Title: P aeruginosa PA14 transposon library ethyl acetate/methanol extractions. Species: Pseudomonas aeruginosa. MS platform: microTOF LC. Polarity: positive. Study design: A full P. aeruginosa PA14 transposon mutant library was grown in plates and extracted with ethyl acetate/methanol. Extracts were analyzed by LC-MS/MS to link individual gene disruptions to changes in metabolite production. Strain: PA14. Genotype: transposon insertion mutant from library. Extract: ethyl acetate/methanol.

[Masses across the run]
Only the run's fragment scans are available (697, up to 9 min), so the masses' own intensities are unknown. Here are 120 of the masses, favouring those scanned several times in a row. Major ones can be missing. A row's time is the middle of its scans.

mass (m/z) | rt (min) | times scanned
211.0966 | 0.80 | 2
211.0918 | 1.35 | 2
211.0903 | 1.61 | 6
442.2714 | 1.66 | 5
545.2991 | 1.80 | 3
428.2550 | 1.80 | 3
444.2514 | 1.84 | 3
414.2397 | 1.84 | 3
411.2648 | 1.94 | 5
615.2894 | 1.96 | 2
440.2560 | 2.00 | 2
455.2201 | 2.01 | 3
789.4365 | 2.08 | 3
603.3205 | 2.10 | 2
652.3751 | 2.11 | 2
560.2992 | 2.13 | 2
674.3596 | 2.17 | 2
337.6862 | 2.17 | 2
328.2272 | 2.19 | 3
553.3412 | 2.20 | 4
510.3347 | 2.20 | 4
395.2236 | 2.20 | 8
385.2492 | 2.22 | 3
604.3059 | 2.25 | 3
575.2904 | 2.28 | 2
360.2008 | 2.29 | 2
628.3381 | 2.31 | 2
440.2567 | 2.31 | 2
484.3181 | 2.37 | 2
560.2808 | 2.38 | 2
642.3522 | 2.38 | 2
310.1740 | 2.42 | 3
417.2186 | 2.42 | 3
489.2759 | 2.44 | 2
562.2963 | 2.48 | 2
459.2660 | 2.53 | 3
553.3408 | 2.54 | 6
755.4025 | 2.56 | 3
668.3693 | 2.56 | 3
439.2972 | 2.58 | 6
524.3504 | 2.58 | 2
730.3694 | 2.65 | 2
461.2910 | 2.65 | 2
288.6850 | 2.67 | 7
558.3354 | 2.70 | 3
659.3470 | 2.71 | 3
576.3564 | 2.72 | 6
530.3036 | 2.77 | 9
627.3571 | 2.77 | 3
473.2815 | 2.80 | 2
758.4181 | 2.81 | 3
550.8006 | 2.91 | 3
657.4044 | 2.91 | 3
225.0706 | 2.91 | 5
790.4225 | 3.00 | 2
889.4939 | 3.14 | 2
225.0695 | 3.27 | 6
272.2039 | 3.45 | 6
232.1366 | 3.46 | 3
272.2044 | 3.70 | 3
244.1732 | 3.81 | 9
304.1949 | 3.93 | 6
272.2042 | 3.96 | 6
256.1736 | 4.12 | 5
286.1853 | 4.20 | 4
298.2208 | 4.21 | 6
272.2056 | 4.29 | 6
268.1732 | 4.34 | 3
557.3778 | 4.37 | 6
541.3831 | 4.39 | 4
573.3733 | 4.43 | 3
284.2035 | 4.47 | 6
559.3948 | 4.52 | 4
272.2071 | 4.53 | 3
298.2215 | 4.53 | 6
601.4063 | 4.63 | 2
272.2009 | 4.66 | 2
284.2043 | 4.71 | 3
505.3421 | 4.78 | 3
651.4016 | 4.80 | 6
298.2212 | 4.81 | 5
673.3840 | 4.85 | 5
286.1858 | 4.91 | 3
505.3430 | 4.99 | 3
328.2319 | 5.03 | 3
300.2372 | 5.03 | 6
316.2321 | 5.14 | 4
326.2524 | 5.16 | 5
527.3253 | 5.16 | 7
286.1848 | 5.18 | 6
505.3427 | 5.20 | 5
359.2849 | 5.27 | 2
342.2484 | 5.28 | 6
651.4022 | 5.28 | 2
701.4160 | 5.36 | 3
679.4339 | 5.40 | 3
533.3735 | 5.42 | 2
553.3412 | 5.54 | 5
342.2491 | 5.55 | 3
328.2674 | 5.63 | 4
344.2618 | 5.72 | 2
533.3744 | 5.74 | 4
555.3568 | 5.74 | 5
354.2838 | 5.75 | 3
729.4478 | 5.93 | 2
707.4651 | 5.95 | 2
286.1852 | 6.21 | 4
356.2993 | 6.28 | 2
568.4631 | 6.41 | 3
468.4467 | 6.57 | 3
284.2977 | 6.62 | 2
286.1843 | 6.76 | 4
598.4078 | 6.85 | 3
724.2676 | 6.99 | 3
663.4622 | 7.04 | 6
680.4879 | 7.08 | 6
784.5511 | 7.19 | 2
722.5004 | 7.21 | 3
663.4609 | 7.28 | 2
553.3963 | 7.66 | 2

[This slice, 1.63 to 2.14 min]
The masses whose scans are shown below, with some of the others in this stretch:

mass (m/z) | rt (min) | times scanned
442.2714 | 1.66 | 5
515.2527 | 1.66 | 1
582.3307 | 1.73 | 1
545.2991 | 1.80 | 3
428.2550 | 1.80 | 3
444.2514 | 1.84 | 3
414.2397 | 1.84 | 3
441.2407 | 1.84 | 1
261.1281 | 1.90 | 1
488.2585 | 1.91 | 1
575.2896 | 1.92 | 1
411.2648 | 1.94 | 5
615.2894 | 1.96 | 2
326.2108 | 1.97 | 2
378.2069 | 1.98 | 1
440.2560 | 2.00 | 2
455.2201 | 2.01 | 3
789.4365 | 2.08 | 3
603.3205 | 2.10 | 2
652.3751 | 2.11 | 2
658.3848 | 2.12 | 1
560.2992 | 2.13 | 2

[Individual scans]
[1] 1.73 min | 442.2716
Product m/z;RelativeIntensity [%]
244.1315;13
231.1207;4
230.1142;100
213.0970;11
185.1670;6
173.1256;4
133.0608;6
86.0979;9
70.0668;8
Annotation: Ion C20H36N5O6+, likely [M+H]+ of C20H35N5O6; structure open.
Peak assignments: 244.1315 C10H18N3O4+; 231.1207 C11H19O5+; 230.1142 C9H16N3O4+; 213.0970 C8H13N4O3+; 185.1670 C10H21N2O+; 133.0608 C4H9N2O3+; 86.0979 C5H12N+; 70.0668 C4H8N+
Ranked candidates for C20H35N5O6 [M+H]+: CCC(C)C(N)C(=O)NC(C(=O)N1CCCC1C(=O)NC(CC(N)=O)C(=O)O)C(C)C (in silico), p=0.06; CC(C)CC(N)C(=O)NC(C(=O)N1CCCC1C(=O)NC(CC(N)=O)C(=O)O)C(C)C (in silico), p=0.04; not listed, p=0.90

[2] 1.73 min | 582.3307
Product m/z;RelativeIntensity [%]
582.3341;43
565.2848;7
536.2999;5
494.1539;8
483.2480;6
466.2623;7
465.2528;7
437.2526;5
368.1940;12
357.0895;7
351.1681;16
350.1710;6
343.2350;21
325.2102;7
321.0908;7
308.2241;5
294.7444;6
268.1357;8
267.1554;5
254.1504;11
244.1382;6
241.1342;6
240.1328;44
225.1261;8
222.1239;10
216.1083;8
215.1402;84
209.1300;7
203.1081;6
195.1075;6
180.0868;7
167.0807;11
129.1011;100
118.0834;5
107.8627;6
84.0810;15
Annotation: Best ion formula, uncertain: C26H44N7O8+. A better scan would help confirm this.
Peak assignments: 483.2480 C22H35N4O8+ (C4H9N3 lost); 368.1940 C16H26N5O5+; 351.1681 C16H23N4O5+; 308.2241 C18H30NO3+; 254.1504 C12H20N3O3+; 225.1261 C16H17O+; 222.1239 C11H16N3O2+; 216.1083 C7H14N5O3+; 215.1402 C10H19N2O3+; 203.1081 C13H15O2+; 195.1075 C5H15N4O4+; 167.0807 C8H11N2O2+; 129.1011 C6H13N2O+; 84.0810 C5H10N+

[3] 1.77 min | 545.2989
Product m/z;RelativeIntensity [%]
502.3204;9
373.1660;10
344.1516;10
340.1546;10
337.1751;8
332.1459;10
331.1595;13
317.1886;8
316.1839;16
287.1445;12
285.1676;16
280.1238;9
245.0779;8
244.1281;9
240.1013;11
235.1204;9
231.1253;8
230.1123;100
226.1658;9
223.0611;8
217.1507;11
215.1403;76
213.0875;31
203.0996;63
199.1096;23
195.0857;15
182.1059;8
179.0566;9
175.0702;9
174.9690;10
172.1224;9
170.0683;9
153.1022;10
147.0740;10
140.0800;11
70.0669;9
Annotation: Ion C23H41N6O9+, likely [M+H]+ of C23H40N6O9; structure open. Class: Carboxylic acids and derivatives. A better scan would help confirm this.
Peak assignments: 340.1546 C20H22NO4+; 332.1459 C13H22N3O7+; 280.1238 C8H18N5O6+; 244.1281 C10H18N3O4+; 240.1013 C15H14NO2+; 230.1123 C9H16N3O4+; 226.1658 C10H20N5O+; 215.1403 C10H19N2O3+; 175.0702 C6H11N2O4+; 170.0683 C5H8N5O2+; 153.1022 C8H13N2O+; 70.0669 C4H8N+
Ranked candidates for C23H40N6O9 [M+H]+: CC(C)C(NC(=O)C1CCCN1C(=O)C(NC(=O)C(CCC(N)=O)NC(=O)C(N)C(C)O)C(C)O)C(=O)O (in silico), p=0.19; not listed, p=0.81

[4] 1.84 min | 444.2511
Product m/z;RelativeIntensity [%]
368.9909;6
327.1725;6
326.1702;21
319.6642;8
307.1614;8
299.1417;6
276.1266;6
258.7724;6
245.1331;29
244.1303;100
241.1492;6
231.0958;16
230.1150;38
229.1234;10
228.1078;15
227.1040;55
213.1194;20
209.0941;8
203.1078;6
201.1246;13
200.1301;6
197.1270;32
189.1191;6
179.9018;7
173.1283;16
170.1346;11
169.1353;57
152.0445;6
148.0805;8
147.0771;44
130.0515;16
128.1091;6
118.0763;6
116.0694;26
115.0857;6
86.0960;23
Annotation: Ion C19H34N5O7+, likely [M+H]+ of C19H33N5O7; structure open. A better scan would help confirm this.
Peak assignments: 307.1614 C11H23N4O6+; 299.1417 C17H19N2O3+; 241.1492 C7H21N4O5+; 229.1234 C15H17O2+; 213.1194 C5H17N4O5+; 203.1078 C13H15O2+; 201.1246 C9H17N2O3+; 173.1283 C8H17N2O2+; 169.1353 C9H17N2O+; 152.0445 C6H6N3O2+; 147.0771 C5H11N2O3+; 130.0515 C5H8NO3+; 115.0857 C5H11N2O+; 86.0960 C5H12N+

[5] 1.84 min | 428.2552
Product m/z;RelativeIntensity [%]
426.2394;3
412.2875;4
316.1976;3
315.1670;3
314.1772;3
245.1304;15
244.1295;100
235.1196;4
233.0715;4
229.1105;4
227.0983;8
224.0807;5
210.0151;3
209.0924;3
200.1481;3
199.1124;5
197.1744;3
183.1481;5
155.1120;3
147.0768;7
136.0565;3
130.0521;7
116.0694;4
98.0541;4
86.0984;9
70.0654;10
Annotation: Ion C19H34N5O6+, likely [M+H]+ of C19H33N5O6; structure open. A better scan would help confirm this.
Peak assignments: 244.1295 C10H18N3O4+; 227.0983 C5H15N4O6+; 224.0807 C13H10N3O+; 199.1124 C14H15O+; 183.1481 C10H19N2O+; 147.0768 C5H11N2O3+; 70.0654 C4H8N+
Ranked candidates for C19H33N5O6 [M+H]+: CCC(C)C(NC(=O)C(C)N)C(=O)N1CCCC1C(=O)NC(CCC(N)=O)C(=O)O (in silico), p=0.11; CC(C)CC(NC(=O)C(C)N)C(=O)N1CCCC1C(=O)NC(CCC(N)=O)C(=O)O (in silico), p=0.07; not listed, p=0.82

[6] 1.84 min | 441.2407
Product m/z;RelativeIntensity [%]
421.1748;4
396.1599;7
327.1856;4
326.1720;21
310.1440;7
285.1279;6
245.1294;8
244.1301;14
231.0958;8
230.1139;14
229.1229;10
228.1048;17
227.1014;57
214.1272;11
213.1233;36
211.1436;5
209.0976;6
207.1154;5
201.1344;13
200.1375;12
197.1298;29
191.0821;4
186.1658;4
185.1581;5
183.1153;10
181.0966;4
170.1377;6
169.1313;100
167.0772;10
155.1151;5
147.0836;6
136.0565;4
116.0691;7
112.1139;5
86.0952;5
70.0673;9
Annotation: Best ion formula, uncertain: C20H33N4O7+. A better scan would help confirm this.
Peak assignments: 327.1856 C11H27N4O7+; 326.1720 C15H24N3O5+; 310.1440 C19H20NO3+; 245.1294 C14H17N2O2+; 244.1301 C10H18N3O4+; 230.1139 C9H16N3O4+; 229.1229 C15H17O2+; 227.1014 C10H15N2O4+; 213.1233 C10H17N2O3+; 211.1436 C11H19N2O2+; 209.0976 C15H13O+; 207.1154 C16H15+; 201.1344 C8H17N4O2+; 200.1375 C9H18N3O2+; 197.1298 C10H17N2O2+; 183.1153 C14H15+; 112.1139 C7H14N+; 86.0952 C5H12N+

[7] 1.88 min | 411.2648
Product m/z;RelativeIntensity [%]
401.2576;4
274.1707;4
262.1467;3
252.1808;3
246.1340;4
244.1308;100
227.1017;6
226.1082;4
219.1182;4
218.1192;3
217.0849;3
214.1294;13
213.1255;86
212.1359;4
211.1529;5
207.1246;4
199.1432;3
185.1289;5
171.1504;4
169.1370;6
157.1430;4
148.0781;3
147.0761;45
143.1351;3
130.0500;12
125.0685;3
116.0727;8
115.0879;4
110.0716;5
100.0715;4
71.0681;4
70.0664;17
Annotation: Ion C20H35N4O5+, likely [M+H]+ of C20H34N4O5; structure open. A better scan would help confirm this.
Peak assignments: 244.1308 C10H18N3O4+; 227.1017 C10H15N2O4+; 211.1529 C10H19N4O+; 185.1289 C9H17N2O2+; 157.1430 C7H17N4+; 147.0761 C5H11N2O3+; 130.0500 C5H8NO3+; 110.0716 C5H8N3+; 70.0664 C4H8N+
Ranked candidates for C20H34N4O5 [M+H]+: CC(C)C(N)C(=O)NC(C(=O)N1CCCC1C(=O)N1CCCC1C(=O)O)C(C)C, p=0.35; CC(C)C(N)C(=O)N1CCCC1C(=O)OC(=O)C1CCCN1C(=O)C(N)C(C)C, p=0.05; not listed, p=0.60

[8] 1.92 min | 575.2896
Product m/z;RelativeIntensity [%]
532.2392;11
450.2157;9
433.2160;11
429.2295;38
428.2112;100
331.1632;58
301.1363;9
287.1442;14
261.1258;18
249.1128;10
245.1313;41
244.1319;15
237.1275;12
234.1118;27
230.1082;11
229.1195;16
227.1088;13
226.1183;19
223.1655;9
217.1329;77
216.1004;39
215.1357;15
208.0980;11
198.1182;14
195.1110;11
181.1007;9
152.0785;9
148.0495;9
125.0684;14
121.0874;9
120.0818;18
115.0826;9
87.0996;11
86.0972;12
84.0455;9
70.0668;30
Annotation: Tentatively NC(=O)CCC(NC(=O)C1CCCN1C(=O)C1CCCN1C(=O)C(N)Cc1ccccc1)C(=O)NC(CO)C(=O)O or a related isomer (C27H38N6O8, [M+H]+). A better scan would help confirm this.
Peak assignments: 532.2392 C25H34N5O8+ (C2H5N lost); 237.1275 C17H17O+; 234.1118 C13H16NO3+; 226.1183 C10H16N3O3+; 217.1329 C13H17N2O+; 208.0980 C11H14NO3+; 181.1007 C14H13+; 148.0495 C7H6N3O+; 120.0818 C8H10N+; 86.0972 C5H12N+; 84.0455 C4H6NO+; 70.0668 C4H8N+

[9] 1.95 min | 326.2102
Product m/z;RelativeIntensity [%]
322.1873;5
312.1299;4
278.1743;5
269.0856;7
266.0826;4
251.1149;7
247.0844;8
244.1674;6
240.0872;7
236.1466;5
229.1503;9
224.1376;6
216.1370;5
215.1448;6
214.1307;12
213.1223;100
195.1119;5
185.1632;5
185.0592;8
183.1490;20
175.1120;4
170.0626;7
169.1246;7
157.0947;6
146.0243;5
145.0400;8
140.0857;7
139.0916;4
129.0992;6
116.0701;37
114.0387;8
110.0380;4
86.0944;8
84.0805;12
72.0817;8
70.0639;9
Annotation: Best ion formula, uncertain: C16H28N3O4+.
Peak assignments: 224.1376 C11H18N3O2+; 216.1370 C14H18NO+; 215.1448 C15H19O+; 213.1223 C10H17N2O3+; 195.1119 C10H15N2O2+; 185.1632 C10H21N2O+; 183.1490 C10H19N2O+; 145.0400 C8H5N2O+; 116.0701 C5H10NO2+; 84.0805 C5H10N+; 72.0817 C4H10N+; 70.0639 C4H8N+
Ranked candidates for C16H27N3O4 [M+H]+: Ile-Pro-Pro, CCC(C)C(N)C(=O)N1CCCC1C(=O)N1CCCC1C(=O)O, p=0.37; Leu-Pro-Pro, CC(C)CC(N)C(=O)N1CCCC1C(=O)N1CCCC1C(=O)O, p=0.13; not listed, p=0.50

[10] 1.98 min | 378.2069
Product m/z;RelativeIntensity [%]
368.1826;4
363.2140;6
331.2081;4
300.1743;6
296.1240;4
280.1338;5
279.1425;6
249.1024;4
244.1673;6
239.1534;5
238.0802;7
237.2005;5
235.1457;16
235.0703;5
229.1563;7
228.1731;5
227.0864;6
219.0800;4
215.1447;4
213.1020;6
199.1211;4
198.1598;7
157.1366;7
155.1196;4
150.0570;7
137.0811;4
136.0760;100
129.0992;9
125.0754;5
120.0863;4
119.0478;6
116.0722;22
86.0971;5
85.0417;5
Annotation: Best ion formula, uncertain: C19H28N3O5+. A better scan would help confirm this.
Peak assignments: 296.1240 C13H18N3O5+ (C6H10 lost); 280.1338 C18H18NO2+; 249.1024 C16H13N2O+; 239.1534 C16H19N2+; 238.0802 C10H12N3O4+; 235.0703 C11H11N2O4+; 219.0800 C16H11O+; 215.1447 C15H19O+; 213.1020 C13H13N2O+; 199.1211 C13H15N2+; 198.1598 C10H20N3O+; 136.0760 C8H10NO+; 116.0722 C5H10NO2+; 86.0971 C5H12N+
Ranked candidates for C19H27N3O5 [M+H]+: Val-Tyr-Pro, CC(C)C(N)C(=O)NC(Cc1ccc(O)cc1)C(=O)N1CCCC1C(=O)O, p=0.19; Tyr-Val-Pro, CC(C)C(NC(=O)C(N)Cc1ccc(O)cc1)C(=O)N1CCCC1C(=O)O, p=0.17; not listed, p=0.64

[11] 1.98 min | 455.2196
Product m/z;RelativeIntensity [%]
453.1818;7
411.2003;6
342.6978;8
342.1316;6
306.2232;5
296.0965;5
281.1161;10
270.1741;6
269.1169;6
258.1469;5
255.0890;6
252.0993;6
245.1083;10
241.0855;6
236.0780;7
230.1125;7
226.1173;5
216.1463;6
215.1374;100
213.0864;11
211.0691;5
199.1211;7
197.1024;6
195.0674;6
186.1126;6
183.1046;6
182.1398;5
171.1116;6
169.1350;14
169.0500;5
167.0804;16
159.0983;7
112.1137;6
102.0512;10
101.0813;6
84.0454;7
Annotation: Best ion formula, uncertain: C20H31N4O8+. A better scan would help confirm this.
Peak assignments: 269.1169 C17H17O3+; 255.0890 C12H15O6+; 252.0993 C11H14N3O4+; 241.0855 C15H13O3+; 236.0780 C8H14NO7+; 230.1125 C9H16N3O4+; 226.1173 C10H16N3O3+; 215.1374 C10H19N2O3+; 213.0864 C9H13N2O4+; 186.1126 C9H16NO3+; 171.1116 C8H15N2O2+; 169.1350 C9H17N2O+; 167.0804 C8H11N2O2+; 112.1137 C7H14N+; 84.0454 C4H6NO+
Ranked candidates for C20H30N4O8 [M+H]+: CC(C)C(NC(=O)C1CCCN1C(=O)C(CCC(=O)O)NC(=O)C1CCC(=O)N1)C(=O)O (in silico), p=0.14; not listed, p=0.86

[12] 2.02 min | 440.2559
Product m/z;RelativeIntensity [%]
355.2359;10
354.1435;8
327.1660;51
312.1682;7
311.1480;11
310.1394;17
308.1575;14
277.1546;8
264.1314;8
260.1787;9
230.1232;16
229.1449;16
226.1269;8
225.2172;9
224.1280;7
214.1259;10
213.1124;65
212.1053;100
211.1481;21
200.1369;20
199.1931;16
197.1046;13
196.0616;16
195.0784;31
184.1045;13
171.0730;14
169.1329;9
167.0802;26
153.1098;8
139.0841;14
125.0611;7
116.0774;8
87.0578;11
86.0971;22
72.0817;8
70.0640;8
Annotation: Best ion formula, uncertain: C20H34N5O6+. A better scan would help confirm this.
Peak assignments: 355.2359 C17H31N4O4+ (C3H3NO2 lost); 354.1435 C14H20N5O6+ (C6H14 lost); 327.1660 C14H23N4O5+; 310.1394 C14H20N3O5+; 277.1546 C15H21N2O3+; 260.1787 C15H22N3O+; 230.1232 C8H16N5O3+; 226.1269 C8H20NO6+; 224.1280 C12H18NO3+; 211.1481 C16H19+; 200.1369 C9H18N3O2+; 169.1329 C9H17N2O+; 125.0611 C7H9O2+; 86.0971 C5H12N+; 72.0817 C4H10N+; 70.0640 C4H8N+

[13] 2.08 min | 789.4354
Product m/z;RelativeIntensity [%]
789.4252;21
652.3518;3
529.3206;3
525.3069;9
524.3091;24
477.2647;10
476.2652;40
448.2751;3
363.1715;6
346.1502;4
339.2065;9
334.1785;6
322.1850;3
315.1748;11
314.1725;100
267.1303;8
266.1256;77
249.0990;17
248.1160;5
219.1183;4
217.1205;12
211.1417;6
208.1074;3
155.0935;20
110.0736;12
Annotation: Ion C36H57N10O10+, likely [M+H]+ of C36H56N10O10; structure open. Class: Polypeptides.
Peak assignments: 789.4252 precursor; 155.0935 C6H11N4O+
Ranked candidates for C36H56N10O10 [M+H]+: CCC(C)C(NC(=O)C1CCCN1C(=O)C(CCC(N)=O)NC(=O)C(N)Cc1cnc[nH]1)C(=O)N1CCCC1C(=O)N1CCCC1C(=O)NC(C(=O)O)C(C)O (in silico), p=0.08; CC(C)CC(NC(=O)C1CCCN1C(=O)C(CCC(N)=O)NC(=O)C(N)Cc1cnc[nH]1)C(=O)N1CCCC1C(=O)N1CCCC1C(=O)NC(C(=O)O)C(C)O (in silico), p=0.06; not listed, p=0.86

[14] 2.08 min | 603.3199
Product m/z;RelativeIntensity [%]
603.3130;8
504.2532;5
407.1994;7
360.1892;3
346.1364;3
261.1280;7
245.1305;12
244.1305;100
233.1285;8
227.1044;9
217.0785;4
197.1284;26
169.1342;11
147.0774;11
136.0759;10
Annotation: [M+H]+ of C29H42N6O8; probably CC(C)C(N)C(=O)N1CCCC1C(=O)NC(Cc1ccc(O)cc1)C(=O)N1CCCC1C(=O)NC(CCC(N)=O)C(=O)O or a near isomer. Class: Polypeptides.
Peak assignments: 603.3130 precursor; 233.1285 C13H17N2O2+; 197.1284 C10H17N2O2+; 169.1342 C9H17N2O+; 147.0774 C5H11N2O3+; 136.0759 C8H10NO+

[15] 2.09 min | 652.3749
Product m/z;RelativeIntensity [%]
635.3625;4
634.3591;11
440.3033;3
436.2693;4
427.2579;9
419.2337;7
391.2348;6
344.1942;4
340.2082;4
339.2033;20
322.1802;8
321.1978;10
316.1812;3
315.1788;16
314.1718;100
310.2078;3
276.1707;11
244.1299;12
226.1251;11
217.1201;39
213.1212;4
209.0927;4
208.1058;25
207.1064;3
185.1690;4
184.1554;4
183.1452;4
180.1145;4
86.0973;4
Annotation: Ion C30H50N7O9+, likely [M+H]+ of C30H49N7O9; structure open. A better scan would help confirm this.
Peak assignments: 634.3591 C30H48N7O8+ (H2O lost); 321.1978 C21H25N2O+; 276.1707 C15H22N3O2+; 209.0927 C10H13N2O3+; 184.1554 C8H18N5+
Ranked candidates for C30H49N7O9 [M+H]+: CC(C)CC(NC(=O)C1CCCN1C(=O)C(N)CCC(N)=O)C(=O)N1CCCC1C(=O)N1CCCC1C(=O)NC(C(=O)O)C(C)O (in silico), p=0.11; not listed, p=0.89

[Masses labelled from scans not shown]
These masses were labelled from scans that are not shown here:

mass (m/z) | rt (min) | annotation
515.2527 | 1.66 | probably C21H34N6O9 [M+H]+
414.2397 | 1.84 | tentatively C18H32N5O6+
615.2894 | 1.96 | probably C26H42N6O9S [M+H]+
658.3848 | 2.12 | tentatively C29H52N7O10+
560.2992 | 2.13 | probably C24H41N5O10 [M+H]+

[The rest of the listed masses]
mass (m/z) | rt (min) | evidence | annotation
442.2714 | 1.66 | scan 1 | probably C20H35N5O6 [M+H]+
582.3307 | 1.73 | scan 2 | tentatively C26H44N7O8+
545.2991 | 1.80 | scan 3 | probably C23H40N6O9 [M+H]+
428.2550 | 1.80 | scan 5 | probably C19H33N5O6 [M+H]+
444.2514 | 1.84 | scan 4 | probably C19H33N5O7 [M+H]+
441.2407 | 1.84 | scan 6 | tentatively C20H33N4O7+
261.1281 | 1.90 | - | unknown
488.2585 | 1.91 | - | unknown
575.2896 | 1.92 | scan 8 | tentatively NC(=O)CCC(NC(=O)C1CCCN1C(=O)C1CCCN1C(=O)C(N)Cc1ccccc1)C(=O)NC(CO)C(=O)O or an isomer, C27H38N6O8 [M+H]+
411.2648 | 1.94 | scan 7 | probably C20H34N4O5 [M+H]+
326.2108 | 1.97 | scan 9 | tentatively C16H28N3O4+
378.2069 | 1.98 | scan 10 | tentatively C19H28N3O5+
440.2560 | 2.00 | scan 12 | tentatively C20H34N5O6+
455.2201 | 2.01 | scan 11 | tentatively C20H31N4O8+
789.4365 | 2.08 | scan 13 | probably C36H56N10O10 [M+H]+
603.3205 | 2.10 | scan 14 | likely CC(C)C(N)C(=O)N1CCCC1C(=O)NC(Cc1ccc(O)cc1)C(=O)N1CCCC1C(=O)NC(CCC(N)=O)C(=O)O or an isomer, C29H42N6O8 [M+H]+
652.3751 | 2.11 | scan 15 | probably C30H49N7O9 [M+H]+